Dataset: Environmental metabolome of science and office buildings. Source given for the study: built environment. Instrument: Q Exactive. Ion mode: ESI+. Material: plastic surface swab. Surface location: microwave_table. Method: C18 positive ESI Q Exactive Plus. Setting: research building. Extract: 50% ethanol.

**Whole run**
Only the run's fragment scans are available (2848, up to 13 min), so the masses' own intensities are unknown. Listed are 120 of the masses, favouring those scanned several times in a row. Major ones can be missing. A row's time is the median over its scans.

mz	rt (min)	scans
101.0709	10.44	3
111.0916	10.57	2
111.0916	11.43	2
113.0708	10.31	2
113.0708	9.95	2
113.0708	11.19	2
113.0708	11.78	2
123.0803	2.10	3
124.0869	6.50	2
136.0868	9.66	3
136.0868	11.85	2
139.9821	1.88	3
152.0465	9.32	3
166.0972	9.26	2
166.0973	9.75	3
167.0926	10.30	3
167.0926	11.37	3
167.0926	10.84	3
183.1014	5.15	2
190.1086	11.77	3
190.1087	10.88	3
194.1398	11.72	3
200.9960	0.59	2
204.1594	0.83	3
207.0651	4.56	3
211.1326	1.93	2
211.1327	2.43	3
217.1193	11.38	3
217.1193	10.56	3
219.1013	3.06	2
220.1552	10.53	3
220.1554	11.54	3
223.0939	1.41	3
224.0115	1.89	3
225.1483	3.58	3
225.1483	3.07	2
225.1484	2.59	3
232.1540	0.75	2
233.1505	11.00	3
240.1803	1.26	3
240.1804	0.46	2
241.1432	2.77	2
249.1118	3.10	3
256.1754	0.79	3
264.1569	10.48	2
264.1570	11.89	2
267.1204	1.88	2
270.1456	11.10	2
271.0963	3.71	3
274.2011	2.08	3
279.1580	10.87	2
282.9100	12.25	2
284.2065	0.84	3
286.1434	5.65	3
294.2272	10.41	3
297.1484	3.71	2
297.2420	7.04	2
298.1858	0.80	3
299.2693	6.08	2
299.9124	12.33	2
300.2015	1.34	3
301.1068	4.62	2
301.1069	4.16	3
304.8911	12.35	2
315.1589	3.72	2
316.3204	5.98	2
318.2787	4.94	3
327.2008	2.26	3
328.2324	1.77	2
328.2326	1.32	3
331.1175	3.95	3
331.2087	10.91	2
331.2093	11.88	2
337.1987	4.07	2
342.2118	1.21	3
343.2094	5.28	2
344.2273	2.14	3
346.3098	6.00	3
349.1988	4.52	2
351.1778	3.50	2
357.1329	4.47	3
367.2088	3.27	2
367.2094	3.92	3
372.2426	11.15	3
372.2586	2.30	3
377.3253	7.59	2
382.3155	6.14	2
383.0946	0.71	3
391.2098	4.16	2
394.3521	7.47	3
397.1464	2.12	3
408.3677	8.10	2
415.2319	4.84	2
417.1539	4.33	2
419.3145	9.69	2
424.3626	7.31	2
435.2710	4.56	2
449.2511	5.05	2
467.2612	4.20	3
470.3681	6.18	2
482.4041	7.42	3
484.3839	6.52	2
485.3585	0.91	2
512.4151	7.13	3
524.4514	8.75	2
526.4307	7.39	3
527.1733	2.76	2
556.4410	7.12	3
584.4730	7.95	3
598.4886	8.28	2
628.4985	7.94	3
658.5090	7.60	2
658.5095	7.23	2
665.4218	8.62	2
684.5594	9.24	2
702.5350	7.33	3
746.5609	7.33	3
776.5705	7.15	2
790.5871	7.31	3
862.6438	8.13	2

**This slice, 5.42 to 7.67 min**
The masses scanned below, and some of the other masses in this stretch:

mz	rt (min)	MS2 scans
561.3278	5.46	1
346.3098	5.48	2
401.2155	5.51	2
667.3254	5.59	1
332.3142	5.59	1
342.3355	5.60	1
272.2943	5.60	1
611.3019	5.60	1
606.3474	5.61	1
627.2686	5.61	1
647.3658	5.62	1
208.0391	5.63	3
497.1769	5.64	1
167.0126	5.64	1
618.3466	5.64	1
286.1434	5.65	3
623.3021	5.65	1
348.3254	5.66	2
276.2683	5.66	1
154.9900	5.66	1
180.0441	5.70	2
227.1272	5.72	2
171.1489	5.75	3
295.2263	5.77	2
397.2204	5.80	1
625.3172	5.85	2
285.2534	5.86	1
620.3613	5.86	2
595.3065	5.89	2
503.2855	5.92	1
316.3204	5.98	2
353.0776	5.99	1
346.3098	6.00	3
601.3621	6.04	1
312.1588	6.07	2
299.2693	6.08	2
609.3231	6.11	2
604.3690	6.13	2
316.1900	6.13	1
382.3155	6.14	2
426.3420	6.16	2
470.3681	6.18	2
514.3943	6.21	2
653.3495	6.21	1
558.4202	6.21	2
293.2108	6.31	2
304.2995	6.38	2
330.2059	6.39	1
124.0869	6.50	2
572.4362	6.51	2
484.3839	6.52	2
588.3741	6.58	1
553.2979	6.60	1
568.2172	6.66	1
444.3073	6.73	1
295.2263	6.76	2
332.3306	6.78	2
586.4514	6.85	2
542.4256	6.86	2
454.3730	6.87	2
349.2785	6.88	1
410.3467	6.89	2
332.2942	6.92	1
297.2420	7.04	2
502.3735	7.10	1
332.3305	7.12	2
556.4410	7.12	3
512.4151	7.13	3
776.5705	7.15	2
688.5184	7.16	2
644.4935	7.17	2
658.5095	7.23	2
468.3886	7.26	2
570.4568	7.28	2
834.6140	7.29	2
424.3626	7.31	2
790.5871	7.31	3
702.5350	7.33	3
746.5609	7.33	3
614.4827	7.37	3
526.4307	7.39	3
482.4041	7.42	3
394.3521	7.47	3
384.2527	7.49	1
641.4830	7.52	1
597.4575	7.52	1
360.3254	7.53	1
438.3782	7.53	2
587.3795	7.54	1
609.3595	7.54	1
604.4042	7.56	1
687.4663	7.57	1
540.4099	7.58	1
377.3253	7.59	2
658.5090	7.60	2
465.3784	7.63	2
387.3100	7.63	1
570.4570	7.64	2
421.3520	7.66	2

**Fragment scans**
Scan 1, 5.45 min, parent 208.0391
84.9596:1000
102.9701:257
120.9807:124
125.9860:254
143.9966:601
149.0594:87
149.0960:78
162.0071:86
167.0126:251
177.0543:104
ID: Likely inorganic or metal-containing ion. (p = 0.80)

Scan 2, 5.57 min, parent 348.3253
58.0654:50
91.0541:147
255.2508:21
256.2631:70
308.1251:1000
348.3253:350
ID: The ion is C23H42NO+. This scan alone may not settle the call. Much of the strong signal is not assigned to this ion.

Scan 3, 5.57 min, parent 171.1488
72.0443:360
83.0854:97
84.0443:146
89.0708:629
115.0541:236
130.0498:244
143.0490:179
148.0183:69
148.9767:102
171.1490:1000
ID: C9H19N2O+; most likely C9H18N2O as [M+H]+. No structure assigned. (p = 0.89).
Chance of each structure for C9H18N2O [M+H]+: 3-Cyclohexyl-1,1-dimethylurea, CN(C)C(=O)NC1CCCCC1, p=0.14; none of these, p=0.86
Peak assignments: 171.1490 C9H19N2O+ precursor; 89.0708 C3H9N2O+ loss of C6H10; 84.0443 C4H6NO+ loss of C5H13N; 83.0854 C6H11+ loss of C3H8N2O; 72.0443 C3H6NO+ loss of C6H13N

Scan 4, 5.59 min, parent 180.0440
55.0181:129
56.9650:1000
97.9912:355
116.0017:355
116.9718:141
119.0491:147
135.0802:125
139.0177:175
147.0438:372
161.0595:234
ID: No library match. No formula scored well. Small ions: 55.0181 C3H3O+.

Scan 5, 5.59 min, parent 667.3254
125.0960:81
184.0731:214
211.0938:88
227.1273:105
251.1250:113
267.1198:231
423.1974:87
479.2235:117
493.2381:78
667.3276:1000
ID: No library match. No formula scored well. Small ions: 125.0960 C8H13O+.

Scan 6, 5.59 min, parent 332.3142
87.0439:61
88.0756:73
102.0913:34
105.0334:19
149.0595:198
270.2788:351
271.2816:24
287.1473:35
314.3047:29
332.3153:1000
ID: Tentative composition C19H42NO3+. (p = 0.77).
Peak assignments: 332.3153 C19H42NO3+ precursor; 314.3047 C19H40NO2+ loss of H2O; 270.2788 C17H36NO+ loss of C2H6O2; 87.0439 C4H7O2+

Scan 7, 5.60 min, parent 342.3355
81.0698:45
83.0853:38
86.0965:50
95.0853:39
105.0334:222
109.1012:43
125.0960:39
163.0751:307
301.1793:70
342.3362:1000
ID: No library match. Formula candidates: C21H44NO2+, score 0.43. Small ions: 125.0960 C8H13O+, 109.1012 C8H13+, 95.0853 C7H11+, 86.0965 C5H12N+, 83.0853 C6H11+, 81.0698 C6H9+. Commonly read as 86.0965 (leucine or isoleucine immonium), though other structures fit.

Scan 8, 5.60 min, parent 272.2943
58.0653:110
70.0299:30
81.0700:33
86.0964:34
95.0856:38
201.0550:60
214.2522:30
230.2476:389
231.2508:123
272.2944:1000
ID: C17H38NO+; most likely C17H38NO as [M]+. No structure assigned. (p = 0.72).
Peak assignments: 272.2944 C17H38NO+ precursor; 230.2476 C14H32NO+ loss of C3H6; 214.2522 C14H32N+ loss of C3H6O; 95.0856 C7H11+; 86.0964 C5H12N+; 81.0700 C6H9+; 58.0653 C3H8N+

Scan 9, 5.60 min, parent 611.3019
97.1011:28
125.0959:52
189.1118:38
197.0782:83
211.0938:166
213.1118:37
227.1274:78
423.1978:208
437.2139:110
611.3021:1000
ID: Tentative composition C29H48NaO12+.
Peak assignments: 611.3021 C29H48NaO12+ precursor; 437.2139 C21H34NaO8+; 423.1978 C20H32NaO8+; 227.1274 C12H19O4+; 213.1118 C11H17O4+; 211.0938 C9H16NaO4+; 197.0782 C8H14NaO4+; 189.1118 C9H17O4+; 125.0959 C8H13O+; 97.1011 C7H13+

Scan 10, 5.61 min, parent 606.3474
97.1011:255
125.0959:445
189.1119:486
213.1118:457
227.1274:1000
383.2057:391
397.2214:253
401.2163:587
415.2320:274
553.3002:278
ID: Tentative composition C29H52NO12+.
Peak assignments: 553.3002 C29H45O10+ loss of 2 H2O + NH3; 415.2320 C21H35O8+; 401.2163 C20H33O8+; 397.2214 C21H33O7+; 383.2057 C20H31O7+; 227.1274 C12H19O4+; 213.1118 C11H17O4+; 189.1119 C9H17O4+; 125.0959 C8H13O+; 97.1011 C7H13+

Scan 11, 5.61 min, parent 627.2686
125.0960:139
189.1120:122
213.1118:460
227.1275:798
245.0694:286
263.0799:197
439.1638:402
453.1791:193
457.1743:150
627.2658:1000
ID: [2M+H]+ of C18H19NO4; best candidate, uncertain: Coumarin 314, CCOC(=O)c1cc2cc3c4c(c2oc1=O)CCCN4CCC3. This ion alone may not settle the call. (p = 0.55).
Peak assignments: 627.2658 C36H39N2O8+ precursor; 457.1743 C27H25N2O5+; 453.1791 C28H25N2O4+; 439.1638 C27H23N2O4+; 227.1275 C12H19O4+; 213.1118 C11H17O4+; 189.1120 C9H17O4+; 125.0960 C8H13O+

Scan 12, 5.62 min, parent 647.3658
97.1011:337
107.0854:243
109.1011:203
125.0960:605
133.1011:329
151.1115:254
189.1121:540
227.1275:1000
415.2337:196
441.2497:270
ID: Tentative composition C32H55O13+. (p = 0.59).
Peak assignments: 227.1275 C12H19O4+; 189.1121 C9H17O4+; 151.1115 C10H15O+; 133.1011 C10H13+; 125.0960 C8H13O+; 109.1011 C8H13+; 107.0854 C8H11+; 97.1011 C7H13+

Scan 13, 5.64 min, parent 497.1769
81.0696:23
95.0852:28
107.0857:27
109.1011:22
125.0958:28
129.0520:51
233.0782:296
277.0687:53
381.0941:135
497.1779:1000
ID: Tentative composition C25H30NaO9+. This scan alone may not settle the call. (p = 0.77).
Peak assignments: 497.1779 C25H30NaO9+ precursor; 381.0941 C19H18NaO7+; 277.0687 C12H14NaO6+; 233.0782 C11H14NaO4+; 129.0520 C4H10NaO3+; 125.0958 C8H13O+; 109.1011 C8H13+; 107.0857 C8H11+; 95.0852 C7H11+; 81.0696 C6H9+

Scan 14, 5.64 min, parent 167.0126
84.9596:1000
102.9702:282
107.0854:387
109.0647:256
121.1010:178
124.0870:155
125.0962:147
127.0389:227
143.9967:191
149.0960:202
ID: Likely calcium adduct ion: CaC5H7N2O2+. This scan alone may not settle the call. (p = 0.87)

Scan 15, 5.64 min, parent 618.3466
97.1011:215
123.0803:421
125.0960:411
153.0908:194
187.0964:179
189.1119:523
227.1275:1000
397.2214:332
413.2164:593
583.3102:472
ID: Tentative composition C30H52NO12+. This ion alone may not settle the call. (p = 0.67).
Peak assignments: 583.3102 C30H47O11+ loss of H2O + NH3; 413.2164 C21H33O8+; 397.2214 C21H33O7+; 227.1275 C12H19O4+; 189.1119 C9H17O4+; 187.0964 C9H15O4+; 153.0908 C9H13O2+; 125.0960 C8H13O+; 123.0803 C8H11O+; 97.1011 C7H13+

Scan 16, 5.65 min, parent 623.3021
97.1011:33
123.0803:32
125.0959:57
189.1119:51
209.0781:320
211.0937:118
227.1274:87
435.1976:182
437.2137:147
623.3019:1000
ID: Tentative composition C30H48NaO12+. (p = 0.58).
Peak assignments: 623.3019 C30H48NaO12+ precursor; 437.2137 C21H34NaO8+; 435.1976 C21H32NaO8+; 227.1274 C12H19O4+; 211.0937 C9H16NaO4+; 209.0781 C9H14NaO4+; 189.1119 C9H17O4+; 125.0959 C8H13O+; 123.0803 C8H11O+; 97.1011 C7H13+

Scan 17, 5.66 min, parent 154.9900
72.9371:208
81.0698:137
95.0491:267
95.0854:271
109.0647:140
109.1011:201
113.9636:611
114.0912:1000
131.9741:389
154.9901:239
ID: Likely iron adduct ion: FeC4H7N2O+. This scan alone may not settle the call. (p = 0.94)

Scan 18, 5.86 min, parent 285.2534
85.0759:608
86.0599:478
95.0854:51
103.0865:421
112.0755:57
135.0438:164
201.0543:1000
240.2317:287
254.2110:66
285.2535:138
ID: C16H33N2O2+; most likely C16H32N2O2 as [M+H]+. No structure assigned. (p = 0.80).
Chance of each structure for C16H32N2O2 [M+H]+: N-(4-amino-4-oxobutyl)dodecanamide, CCCCCCCCCCCC(=O)NCCCC(N)=O, p=0.16; CCCCCCCCCCCC(=O)NCCCNC=O (in silico), p=0.04; none of these, p=0.80
Peak assignments: 285.2535 C16H33N2O2+ precursor; 254.2110 C15H28NO2+ loss of CH5N; 240.2317 C15H30NO+ loss of CH3NO; 112.0755 C6H10NO+; 103.0865 C4H11N2O+; 95.0854 C7H11+; 86.0599 C4H8NO+; 85.0759 C4H9N2+

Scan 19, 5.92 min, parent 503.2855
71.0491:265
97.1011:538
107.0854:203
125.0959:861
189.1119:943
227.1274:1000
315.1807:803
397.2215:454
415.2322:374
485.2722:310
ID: Tentative composition C25H43O10+.
Peak assignments: 415.2322 C21H35O8+ loss of C4H8O2; 397.2215 C21H33O7+; 315.1807 C16H27O6+; 227.1274 C12H19O4+; 189.1119 C9H17O4+; 125.0959 C8H13O+; 107.0854 C8H11+; 97.1011 C7H13+; 71.0491 C4H7O+

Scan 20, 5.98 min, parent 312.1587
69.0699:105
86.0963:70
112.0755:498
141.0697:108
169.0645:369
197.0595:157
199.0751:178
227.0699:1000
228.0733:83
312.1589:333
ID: Likely Piperettine, O=C(C=CC=CC=Cc1ccc2c(c1)OCO2)N1CCCCC1 (C19H21NO3, [M+H]+). (p = 0.72). Class: Benzodioxoles.
Chance of each structure for C19H21NO3 [M+H]+: Piperettine, O=C(C=CC=CC=Cc1ccc2c(c1)OCO2)N1CCCCC1, p=0.72; none of these, p=0.28
Peak assignments: 312.1589 C19H22NO3+ precursor; 227.0699 C14H11O3+ (piece *C(=O)C=CC=CC=Cc1ccc2c(c1)OCO2); 199.0751 C13H11O2+ (piece *C=CC=CC=Cc1ccc2c(c1)OCO2); 197.0595 C13H9O2+; 169.0645 C12H9O+; 141.0697 C11H9+; 112.0755 C6H10NO+ (piece *C(=O)N1CCCCC1); 86.0963 C5H12N+ (piece *N1CCCCC1); 69.0699 C5H9+

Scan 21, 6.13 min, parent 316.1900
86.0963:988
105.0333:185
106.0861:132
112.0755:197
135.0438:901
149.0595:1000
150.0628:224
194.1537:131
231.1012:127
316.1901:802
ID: Likely piperettine, O=C(CCCCC=Cc1ccc2c(c1)OCO2)N1CCCCC1 (C19H25NO3, [M+H]+). (p = 0.75).
Chance of each structure for C19H25NO3 [M+H]+: piperettine, O=C(CCCCC=Cc1ccc2c(c1)OCO2)N1CCCCC1, p=0.75; none of these, p=0.25
Peak assignments: 316.1901 C19H26NO3+ precursor; 231.1012 C14H15O3+ (piece *C(=O)CCCCC=Cc1ccc2c(c1)OCO2); 194.1537 C12H20NO+ (piece *C=CCCCCC(=O)N1CCCCC1); 149.0595 C9H9O2+ (piece *C=Cc1ccc2c(c1)OCO2); 135.0438 C8H7O2+; 112.0755 C6H10NO+ (piece *C(=O)N1CCCCC1); 106.0861 C4H12NO2+; 105.0333 C7H5O+; 86.0963 C5H12N+ (piece *N1CCCCC1)

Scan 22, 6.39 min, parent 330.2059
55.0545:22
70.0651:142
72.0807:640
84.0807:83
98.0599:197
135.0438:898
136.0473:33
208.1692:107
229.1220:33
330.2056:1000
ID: [M+H]+ of C20H27NO3; best candidate, uncertain: Piperamide-C9:1, O=C(CCCCCCC=Cc1ccc2c(c1)OCO2)N1CCCC1. (p = 0.67).
Chance of each structure for C20H27NO3 [M+H]+: Piperamide-C9:1, O=C(CCCCCCC=Cc1ccc2c(c1)OCO2)N1CCCC1, p=0.67; none of these, p=0.33
Peak assignments: 330.2056 C20H28NO3+ precursor; 208.1692 C13H22NO+; 135.0438 C8H7O2+; 98.0599 C5H8NO+; 84.0807 C5H10N+; 72.0807 C4H10N+; 70.0651 C4H8N+

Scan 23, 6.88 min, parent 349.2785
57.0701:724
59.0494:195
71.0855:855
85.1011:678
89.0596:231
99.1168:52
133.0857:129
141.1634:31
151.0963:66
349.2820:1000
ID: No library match. No formula scored well. Small ions: 133.0857 C6H13O3+, 99.1168 C7H15+, 89.0596 C4H9O2+, 85.1011 C6H13+, 71.0855 C5H11+, 59.0494 C3H7O+, 57.0701 C4H9+. Commonly read as 133.0857 (polyethylene glycol unit), 89.0596 (polyethylene glycol unit), though other structures fit.

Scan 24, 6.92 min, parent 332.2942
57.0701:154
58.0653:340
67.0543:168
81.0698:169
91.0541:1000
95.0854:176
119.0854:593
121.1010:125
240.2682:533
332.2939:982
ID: Tentatively the lipid FA 18:4 amide of isobutylamine (C22H37NO, [M+H]+). (p = 0.59).
Peak assignments: 332.2939 C22H38NO+ precursor; 240.2682 C16H34N+ loss of C6H4O; 121.1010 C9H13+; 119.0854 C9H11+; 95.0854 C7H11+; 91.0541 C7H7+; 81.0698 C6H9+; 67.0543 C5H7+; 58.0653 C3H8N+; 57.0701 C4H9+

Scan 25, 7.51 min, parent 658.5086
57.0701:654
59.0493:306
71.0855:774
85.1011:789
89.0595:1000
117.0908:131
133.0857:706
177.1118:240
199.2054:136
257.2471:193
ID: [M+NH4]+ of C33H68O11; a weak lead is C13-Alcohol-10-ethoxylate, CCCCCCCCCCCCCOCCOCCOCCOCCOCCOCCOCCOCCOCCOCCO or something close to it. (p = 0.52).
Chance of each structure for C33H68O11 [M+NH4]+: C13-Alcohol-10-ethoxylate, CCCCCCCCCCCCCOCCOCCOCCOCCOCCOCCOCCOCCOCCOCCO, p=0.38; CC(C)CCCCCCCCCCOCCOCCOCCOCCOCCOCCOCCOCCOCCOCCO, p=0.04; none of these, p=0.58
Peak assignments: 257.2471 C16H33O2+; 199.2054 C13H27O+; 177.1118 C8H17O4+; 133.0857 C6H13O3+; 117.0908 C6H13O2+; 89.0595 C4H9O2+; 85.1011 C6H13+; 71.0855 C5H11+; 59.0493 C3H7O+; 57.0701 C4H9+

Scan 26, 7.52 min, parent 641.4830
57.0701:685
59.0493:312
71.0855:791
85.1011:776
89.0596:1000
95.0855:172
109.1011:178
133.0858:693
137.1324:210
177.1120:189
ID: C33H69O11+; most likely C33H68O11 as [M+H]+. No structure assigned. (p = 0.76).
Chance of each structure for C33H68O11 [M+H]+: C13-Alcohol-10-ethoxylate, CCCCCCCCCCCCCOCCOCCOCCOCCOCCOCCOCCOCCOCCOCCO, p=0.26; none of these, p=0.74
Peak assignments: 177.1120 C8H17O4+; 137.1324 C10H17+; 133.0858 C6H13O3+; 109.1011 C8H13+; 95.0855 C7H11+; 89.0596 C4H9O2+; 85.1011 C6H13+; 71.0855 C5H11+; 59.0493 C3H7O+; 57.0701 C4H9+

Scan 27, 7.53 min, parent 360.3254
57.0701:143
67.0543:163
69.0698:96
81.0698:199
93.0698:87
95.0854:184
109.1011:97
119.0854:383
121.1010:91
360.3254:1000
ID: Tentatively the lipid FA 20:4 amide of isobutylamine (C24H41NO, [M+H]+). (p = 0.59).
Peak assignments: 360.3254 C24H42NO+ precursor; 121.1010 C9H13+; 119.0854 C9H11+; 109.1011 C8H13+; 95.0854 C7H11+; 93.0698 C7H9+; 81.0698 C6H9+; 69.0698 C5H9+; 67.0543 C5H7+; 57.0701 C4H9+

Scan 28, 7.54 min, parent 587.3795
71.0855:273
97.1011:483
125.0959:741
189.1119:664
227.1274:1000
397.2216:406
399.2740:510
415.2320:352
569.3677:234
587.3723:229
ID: Tentative composition C31H55O10+. This ion alone may not settle the call. (p = 0.52).
Peak assignments: 587.3723 C31H55O10+ precursor; 569.3677 C31H53O9+ loss of H2O; 415.2320 C21H35O8+; 399.2740 C22H39O6+; 397.2216 C21H33O7+; 227.1274 C12H19O4+; 189.1119 C9H17O4+; 125.0959 C8H13O+; 97.1011 C7H13+; 71.0855 C5H11+

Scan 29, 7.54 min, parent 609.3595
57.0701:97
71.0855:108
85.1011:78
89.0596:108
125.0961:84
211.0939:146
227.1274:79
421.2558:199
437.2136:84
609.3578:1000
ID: Tentative composition C31H54NaO10+.
Peak assignments: 609.3578 C31H54NaO10+ precursor; 437.2136 C21H34NaO8+; 421.2558 C22H38NaO6+; 227.1274 C12H19O4+; 211.0939 C9H16NaO4+; 125.0961 C8H13O+; 89.0596 C4H9O2+; 85.1011 C6H13+; 71.0855 C5H11+; 57.0701 C4H9+

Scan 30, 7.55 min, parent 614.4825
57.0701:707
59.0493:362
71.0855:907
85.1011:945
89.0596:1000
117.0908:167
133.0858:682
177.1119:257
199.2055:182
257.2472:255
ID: [M+NH4]+ of C31H64O10; a weak lead is CCCCCCCCCCOCC(C)OCC(C)OCC(C)OCCOCCOCCOCCOCCOCCO or something close to it. (p = 0.60).
Peak assignments: 257.2472 C16H33O2+; 199.2055 C13H27O+; 177.1119 C8H17O4+; 133.0858 C6H13O3+; 117.0908 C6H13O2+; 89.0596 C4H9O2+; 85.1011 C6H13+; 71.0855 C5H11+; 59.0493 C3H7O+; 57.0701 C4H9+

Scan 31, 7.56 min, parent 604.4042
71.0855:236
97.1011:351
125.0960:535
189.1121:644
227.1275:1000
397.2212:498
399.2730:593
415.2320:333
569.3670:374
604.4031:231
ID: Tentative composition C31H58NO10+.
Peak assignments: 604.4031 C31H58NO10+ precursor; 569.3670 C31H53O9+ loss of H2O + NH3; 415.2320 C21H35O8+; 399.2730 C22H39O6+; 227.1275 C12H19O4+; 189.1121 C9H17O4+; 125.0960 C8H13O+; 97.1011 C7H13+; 71.0855 C5H11+

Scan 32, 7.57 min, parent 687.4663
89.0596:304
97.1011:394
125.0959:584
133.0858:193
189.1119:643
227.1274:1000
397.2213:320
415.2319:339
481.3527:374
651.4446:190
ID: Tentative composition C37H67O11+.
Peak assignments: 651.4446 C37H63O9+ loss of 2 H2O; 481.3527 C28H49O6+; 415.2319 C21H35O8+; 397.2213 C21H33O7+; 227.1274 C12H19O4+; 189.1119 C9H17O4+; 125.0959 C8H13O+; 97.1011 C7H13+

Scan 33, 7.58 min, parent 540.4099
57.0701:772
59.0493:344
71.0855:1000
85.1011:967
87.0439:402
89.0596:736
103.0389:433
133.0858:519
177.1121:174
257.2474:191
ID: [M+NH4]+ of C27H54O9; a weak lead is CCCCCCCCCCCCCOCCOCCOCCOCCOCCOCCOCC(=O)O or something close to it. (p = 0.64).
Peak assignments: 257.2474 C16H33O2+; 177.1121 C8H17O4+; 133.0858 C6H13O3+; 103.0389 C4H7O3+; 89.0596 C4H9O2+; 87.0439 C4H7O2+; 85.1011 C6H13+; 71.0855 C5H11+; 59.0493 C3H7O+; 57.0701 C4H9+

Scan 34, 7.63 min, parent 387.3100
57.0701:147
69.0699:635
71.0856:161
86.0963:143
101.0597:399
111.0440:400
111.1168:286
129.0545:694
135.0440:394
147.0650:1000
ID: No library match. No formula scored well. Small ions: 147.0650 C6H11O4+, 129.0545 C6H9O3+, 111.1168 C8H15+, 111.0440 C6H7O2+, 101.0597 C5H9O2+, 86.0963 C5H12N+, 71.0856 C5H11+, 69.0699 C5H9+, 57.0701 C4H9+.

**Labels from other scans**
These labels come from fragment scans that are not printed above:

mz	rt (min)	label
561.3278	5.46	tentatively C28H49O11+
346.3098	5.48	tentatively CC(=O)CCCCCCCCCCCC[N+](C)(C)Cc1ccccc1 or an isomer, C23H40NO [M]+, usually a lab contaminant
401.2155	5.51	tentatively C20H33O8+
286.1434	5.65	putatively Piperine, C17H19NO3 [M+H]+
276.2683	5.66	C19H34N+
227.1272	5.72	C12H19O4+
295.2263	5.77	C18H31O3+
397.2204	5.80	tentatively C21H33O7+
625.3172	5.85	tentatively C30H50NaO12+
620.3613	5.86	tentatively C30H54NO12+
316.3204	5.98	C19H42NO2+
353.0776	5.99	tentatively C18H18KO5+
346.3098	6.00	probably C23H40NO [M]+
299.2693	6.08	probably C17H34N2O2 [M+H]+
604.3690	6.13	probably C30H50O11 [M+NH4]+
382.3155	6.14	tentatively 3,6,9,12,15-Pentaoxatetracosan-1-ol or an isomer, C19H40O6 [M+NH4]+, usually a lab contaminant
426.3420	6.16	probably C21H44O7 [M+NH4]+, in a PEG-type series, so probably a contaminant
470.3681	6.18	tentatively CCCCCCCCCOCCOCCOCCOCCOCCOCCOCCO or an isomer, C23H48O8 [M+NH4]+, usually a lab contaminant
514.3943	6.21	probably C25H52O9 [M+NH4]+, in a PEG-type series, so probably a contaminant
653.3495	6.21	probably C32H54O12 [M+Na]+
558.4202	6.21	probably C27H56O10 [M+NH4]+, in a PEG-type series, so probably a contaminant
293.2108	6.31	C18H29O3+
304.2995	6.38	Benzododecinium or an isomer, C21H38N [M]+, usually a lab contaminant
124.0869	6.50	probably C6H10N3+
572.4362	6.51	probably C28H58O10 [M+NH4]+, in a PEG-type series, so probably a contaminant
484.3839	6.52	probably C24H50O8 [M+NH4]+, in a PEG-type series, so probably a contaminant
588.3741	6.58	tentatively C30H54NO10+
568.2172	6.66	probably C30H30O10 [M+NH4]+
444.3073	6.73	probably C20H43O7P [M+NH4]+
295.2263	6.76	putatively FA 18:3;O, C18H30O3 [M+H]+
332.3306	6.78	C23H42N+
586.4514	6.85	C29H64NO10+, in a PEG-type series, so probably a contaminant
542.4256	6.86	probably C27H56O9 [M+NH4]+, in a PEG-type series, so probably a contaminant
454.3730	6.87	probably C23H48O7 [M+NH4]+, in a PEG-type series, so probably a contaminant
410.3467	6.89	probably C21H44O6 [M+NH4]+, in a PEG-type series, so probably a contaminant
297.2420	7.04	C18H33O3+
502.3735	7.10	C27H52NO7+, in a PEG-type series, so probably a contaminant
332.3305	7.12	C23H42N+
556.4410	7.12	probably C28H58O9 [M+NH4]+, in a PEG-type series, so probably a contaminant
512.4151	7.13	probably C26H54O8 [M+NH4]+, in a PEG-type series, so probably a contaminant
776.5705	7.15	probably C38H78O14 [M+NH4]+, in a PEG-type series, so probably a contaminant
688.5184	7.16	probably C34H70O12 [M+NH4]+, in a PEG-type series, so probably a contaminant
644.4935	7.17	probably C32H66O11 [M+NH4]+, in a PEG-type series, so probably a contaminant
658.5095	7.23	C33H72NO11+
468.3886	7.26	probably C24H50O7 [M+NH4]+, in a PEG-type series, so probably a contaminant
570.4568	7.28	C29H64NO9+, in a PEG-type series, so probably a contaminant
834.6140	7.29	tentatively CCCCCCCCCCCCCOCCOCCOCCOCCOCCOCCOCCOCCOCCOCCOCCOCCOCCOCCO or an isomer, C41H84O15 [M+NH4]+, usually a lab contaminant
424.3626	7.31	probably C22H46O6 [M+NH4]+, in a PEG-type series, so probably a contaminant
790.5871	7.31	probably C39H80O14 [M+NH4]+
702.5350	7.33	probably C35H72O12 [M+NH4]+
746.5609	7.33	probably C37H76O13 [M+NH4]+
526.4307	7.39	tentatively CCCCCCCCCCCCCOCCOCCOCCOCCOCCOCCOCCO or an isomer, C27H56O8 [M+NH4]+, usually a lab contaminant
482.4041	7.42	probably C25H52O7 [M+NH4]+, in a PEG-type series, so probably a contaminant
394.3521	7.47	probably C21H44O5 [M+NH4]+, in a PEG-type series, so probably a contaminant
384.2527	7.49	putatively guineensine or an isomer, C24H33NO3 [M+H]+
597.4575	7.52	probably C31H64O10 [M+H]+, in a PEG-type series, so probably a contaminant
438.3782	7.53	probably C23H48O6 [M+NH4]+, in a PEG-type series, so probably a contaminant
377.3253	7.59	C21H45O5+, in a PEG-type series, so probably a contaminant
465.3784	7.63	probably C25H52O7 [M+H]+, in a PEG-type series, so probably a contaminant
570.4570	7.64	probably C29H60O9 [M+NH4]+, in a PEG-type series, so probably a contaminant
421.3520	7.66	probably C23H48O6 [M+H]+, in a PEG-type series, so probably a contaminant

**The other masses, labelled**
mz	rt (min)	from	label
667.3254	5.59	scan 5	not assigned
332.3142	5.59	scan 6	tentatively C19H42NO3+
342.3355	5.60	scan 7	not assigned
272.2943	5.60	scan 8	probably C17H38NO [M]+
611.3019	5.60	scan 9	tentatively C29H48NaO12+
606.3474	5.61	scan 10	tentatively C29H52NO12+
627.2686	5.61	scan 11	tentatively Coumarin 314, C18H19NO4 [2M+H]+, usually a lab contaminant
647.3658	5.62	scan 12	tentatively C32H55O13+
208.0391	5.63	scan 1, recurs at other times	probably an inorganic or metal-containing ion (perhaps background, or a peak's tail)
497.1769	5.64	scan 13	tentatively C25H30NaO9+
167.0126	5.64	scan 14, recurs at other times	probably a calcium adduct ion (perhaps background, or a peak's tail)
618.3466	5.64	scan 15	tentatively C30H52NO12+
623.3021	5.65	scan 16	tentatively C30H48NaO12+
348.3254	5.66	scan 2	probably C23H42NO+ (the spectrum may be mixed)
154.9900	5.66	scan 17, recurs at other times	probably an iron adduct ion (perhaps background, or a peak's tail)
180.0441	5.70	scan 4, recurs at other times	not assigned (perhaps background, or a peak's tail)
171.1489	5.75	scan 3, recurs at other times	probably C9H18N2O [M+H]+ (perhaps background, or a peak's tail)
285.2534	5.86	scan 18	probably C16H32N2O2 [M+H]+
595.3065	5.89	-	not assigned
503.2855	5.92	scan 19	tentatively C25H43O10+
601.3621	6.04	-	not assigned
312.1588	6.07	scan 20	likely Piperettine, C19H21NO3 [M+H]+
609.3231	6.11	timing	probably [M+Na]+ of the molecule that gives 604.3690 (C30H50O11)
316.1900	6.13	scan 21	likely piperettine, C19H25NO3 [M+H]+
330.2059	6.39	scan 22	tentatively Piperamide-C9:1, C20H27NO3 [M+H]+
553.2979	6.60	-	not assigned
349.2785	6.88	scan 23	not assigned
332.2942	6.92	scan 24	tentatively FA 18:4 amide of isobutylamine, C22H37NO [M+H]+
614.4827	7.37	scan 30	tentatively CCCCCCCCCCOCC(C)OCC(C)OCC(C)OCCOCCOCCOCCOCCOCCO or an isomer, C31H64O10 [M+NH4]+, usually a lab contaminant
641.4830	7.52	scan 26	probably C33H68O11 [M+H]+, in a PEG-type series, so probably a contaminant
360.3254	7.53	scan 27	tentatively FA 20:4 amide of isobutylamine, C24H41NO [M+H]+
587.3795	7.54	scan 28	tentatively C31H55O10+
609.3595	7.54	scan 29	tentatively C31H54NaO10+
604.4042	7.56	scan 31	tentatively C31H58NO10+
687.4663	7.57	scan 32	tentatively C37H67O11+
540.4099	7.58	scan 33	tentatively CCCCCCCCCCCCCOCCOCCOCCOCCOCCOCCOCC(=O)O or an isomer, C27H54O9 [M+NH4]+, usually a lab contaminant
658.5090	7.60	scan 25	tentatively C13-Alcohol-10-ethoxylate or an isomer, C33H68O11 [M+NH4]+, usually a lab contaminant
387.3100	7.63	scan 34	not assigned

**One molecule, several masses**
- At 6.13 min, 2 masses probably come from one molecule, C30H50O11: 604.3690 [M+NH4]+ and 609.3231 [M+Na]+.